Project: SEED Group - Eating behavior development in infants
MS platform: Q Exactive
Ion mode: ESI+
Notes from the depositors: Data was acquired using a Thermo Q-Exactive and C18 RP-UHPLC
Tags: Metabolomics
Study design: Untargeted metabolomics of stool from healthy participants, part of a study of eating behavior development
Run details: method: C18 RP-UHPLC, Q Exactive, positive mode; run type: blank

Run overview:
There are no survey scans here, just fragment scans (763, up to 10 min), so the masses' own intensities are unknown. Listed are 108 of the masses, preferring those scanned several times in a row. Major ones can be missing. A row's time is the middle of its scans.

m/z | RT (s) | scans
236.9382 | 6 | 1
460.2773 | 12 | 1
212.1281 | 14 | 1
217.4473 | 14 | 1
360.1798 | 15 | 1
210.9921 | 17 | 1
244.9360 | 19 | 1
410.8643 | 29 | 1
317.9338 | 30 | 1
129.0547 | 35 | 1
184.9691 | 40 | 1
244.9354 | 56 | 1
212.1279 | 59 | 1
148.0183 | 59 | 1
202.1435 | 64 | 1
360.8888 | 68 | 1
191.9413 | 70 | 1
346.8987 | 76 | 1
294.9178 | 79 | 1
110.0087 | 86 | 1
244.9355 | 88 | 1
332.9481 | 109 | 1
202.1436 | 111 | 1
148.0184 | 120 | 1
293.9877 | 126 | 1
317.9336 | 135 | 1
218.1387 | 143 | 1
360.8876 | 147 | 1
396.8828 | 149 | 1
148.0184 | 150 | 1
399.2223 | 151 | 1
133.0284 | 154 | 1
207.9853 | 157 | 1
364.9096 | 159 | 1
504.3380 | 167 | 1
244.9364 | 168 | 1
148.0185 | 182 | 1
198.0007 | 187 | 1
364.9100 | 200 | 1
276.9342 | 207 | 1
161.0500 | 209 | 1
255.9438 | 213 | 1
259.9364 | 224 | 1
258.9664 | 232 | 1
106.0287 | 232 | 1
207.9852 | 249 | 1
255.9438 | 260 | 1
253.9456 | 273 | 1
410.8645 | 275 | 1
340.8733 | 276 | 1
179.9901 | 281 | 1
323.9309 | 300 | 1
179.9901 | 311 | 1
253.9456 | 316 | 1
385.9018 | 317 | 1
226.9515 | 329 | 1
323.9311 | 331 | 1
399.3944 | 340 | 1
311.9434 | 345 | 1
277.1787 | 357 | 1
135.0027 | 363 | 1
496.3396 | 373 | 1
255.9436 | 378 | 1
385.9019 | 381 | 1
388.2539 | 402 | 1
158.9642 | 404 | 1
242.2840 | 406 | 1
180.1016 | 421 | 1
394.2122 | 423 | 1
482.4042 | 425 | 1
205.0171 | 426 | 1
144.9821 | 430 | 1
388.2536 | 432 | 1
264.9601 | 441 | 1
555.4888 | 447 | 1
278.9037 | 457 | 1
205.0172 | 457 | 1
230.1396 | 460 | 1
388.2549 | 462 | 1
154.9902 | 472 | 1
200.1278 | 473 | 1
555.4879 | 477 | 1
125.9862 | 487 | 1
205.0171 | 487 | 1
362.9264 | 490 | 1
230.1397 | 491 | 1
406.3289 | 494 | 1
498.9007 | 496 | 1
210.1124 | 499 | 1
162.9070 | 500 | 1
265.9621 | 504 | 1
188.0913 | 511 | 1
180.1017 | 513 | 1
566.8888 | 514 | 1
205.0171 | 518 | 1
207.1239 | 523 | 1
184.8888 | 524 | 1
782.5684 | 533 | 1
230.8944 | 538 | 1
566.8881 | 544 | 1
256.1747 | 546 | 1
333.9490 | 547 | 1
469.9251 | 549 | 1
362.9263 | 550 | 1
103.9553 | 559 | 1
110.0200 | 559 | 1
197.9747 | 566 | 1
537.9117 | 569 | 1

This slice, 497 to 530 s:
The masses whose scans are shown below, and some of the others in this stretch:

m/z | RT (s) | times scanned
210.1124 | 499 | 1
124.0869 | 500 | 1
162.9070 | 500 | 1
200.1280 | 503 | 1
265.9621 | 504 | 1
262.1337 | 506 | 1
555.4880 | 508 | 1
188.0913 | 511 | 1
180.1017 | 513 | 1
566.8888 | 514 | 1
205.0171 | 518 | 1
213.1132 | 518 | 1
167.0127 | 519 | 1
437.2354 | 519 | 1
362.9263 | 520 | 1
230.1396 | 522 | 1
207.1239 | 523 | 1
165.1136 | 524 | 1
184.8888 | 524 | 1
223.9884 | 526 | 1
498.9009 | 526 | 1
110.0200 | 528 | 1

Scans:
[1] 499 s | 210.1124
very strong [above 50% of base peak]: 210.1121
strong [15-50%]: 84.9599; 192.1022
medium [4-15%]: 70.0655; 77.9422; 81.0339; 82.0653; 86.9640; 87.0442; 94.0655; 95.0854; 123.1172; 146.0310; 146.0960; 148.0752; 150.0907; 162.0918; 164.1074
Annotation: Composition C11H16NO3+; not identified further.
Fragment ions: m/z 210.1121 precursor | m/z 192.1022 C11H14NO2+ | m/z 164.1074 C10H14NO+ | m/z 162.0918 C10H12NO+ | m/z 150.0907 C9H12NO+ | m/z 148.0752 C9H10NO+ | m/z 146.0960 C10H12N+ | m/z 123.1172 C9H15+ | m/z 95.0854 C7H11+ | m/z 94.0655 C6H8N+ | m/z 87.0442 C4H7O2+ | m/z 82.0653 C5H8N+ | m/z 81.0339 C5H5O+ | m/z 70.0655 C4H8N+

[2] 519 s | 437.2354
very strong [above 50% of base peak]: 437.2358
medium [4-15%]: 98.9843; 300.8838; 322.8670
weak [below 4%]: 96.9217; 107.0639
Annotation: Composition C18H38NaO10+; not identified further. Another ion of the same compound would help confirm this.

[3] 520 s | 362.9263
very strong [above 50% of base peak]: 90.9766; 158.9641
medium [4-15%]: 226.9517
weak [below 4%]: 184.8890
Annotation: Reads as salt cluster ion.

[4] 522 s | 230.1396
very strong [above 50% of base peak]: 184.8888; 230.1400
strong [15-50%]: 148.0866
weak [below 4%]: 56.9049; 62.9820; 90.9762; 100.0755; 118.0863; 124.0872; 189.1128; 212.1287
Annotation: Composition C12H16N5+; not identified further. This scan alone may not settle the call.

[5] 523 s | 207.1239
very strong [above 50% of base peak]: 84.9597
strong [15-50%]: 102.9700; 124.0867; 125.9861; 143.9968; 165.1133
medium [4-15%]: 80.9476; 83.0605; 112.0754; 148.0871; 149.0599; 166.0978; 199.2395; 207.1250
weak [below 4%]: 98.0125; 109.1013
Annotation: Ion formula probably C10H15N4O+. This spectrum alone may not be enough to confirm it. Some main peaks are unassigned, so the spectrum may be mixed.

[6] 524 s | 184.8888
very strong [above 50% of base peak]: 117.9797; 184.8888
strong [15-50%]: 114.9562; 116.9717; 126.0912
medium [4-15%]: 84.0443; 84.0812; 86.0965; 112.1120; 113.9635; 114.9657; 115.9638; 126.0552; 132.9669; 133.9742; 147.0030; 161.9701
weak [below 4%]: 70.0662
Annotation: Reads as inorganic or metal-containing ion. This scan alone may not settle the call.

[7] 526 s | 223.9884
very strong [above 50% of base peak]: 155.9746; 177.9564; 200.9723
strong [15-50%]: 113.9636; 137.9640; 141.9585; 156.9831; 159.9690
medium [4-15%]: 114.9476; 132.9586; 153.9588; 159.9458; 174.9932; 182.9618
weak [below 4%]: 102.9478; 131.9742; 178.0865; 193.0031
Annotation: Reads as inorganic or metal-containing ion.

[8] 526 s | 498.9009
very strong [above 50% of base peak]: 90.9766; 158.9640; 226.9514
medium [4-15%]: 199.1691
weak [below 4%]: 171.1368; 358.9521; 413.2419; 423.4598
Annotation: Reads as salt cluster ion.

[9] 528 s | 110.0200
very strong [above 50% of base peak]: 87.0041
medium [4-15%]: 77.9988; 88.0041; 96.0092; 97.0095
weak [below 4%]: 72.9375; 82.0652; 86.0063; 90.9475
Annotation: Reads as inorganic or metal-containing ion. This scan alone may not settle the call.

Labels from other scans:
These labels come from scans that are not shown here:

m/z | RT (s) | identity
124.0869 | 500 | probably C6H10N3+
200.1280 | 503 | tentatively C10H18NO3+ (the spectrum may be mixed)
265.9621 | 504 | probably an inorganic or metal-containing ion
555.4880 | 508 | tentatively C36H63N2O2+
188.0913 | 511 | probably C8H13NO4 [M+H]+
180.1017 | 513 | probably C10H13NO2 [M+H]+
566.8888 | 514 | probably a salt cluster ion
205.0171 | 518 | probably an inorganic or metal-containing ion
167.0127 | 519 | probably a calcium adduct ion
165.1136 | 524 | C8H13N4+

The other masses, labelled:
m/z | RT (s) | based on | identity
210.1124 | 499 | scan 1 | C11H16NO3+
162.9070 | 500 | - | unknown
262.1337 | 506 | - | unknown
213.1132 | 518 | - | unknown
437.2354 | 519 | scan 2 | probably C18H38NaO10+
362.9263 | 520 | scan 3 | probably a salt cluster ion
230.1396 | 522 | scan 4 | probably C12H16N5+
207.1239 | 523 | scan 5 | tentatively C10H15N4O+ (the spectrum may be mixed)
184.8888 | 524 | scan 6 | probably an inorganic or metal-containing ion
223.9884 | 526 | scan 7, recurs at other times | probably an inorganic or metal-containing ion (perhaps background, or a peak's tail)
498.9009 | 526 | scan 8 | probably a salt cluster ion
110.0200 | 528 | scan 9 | probably an inorganic or metal-containing ion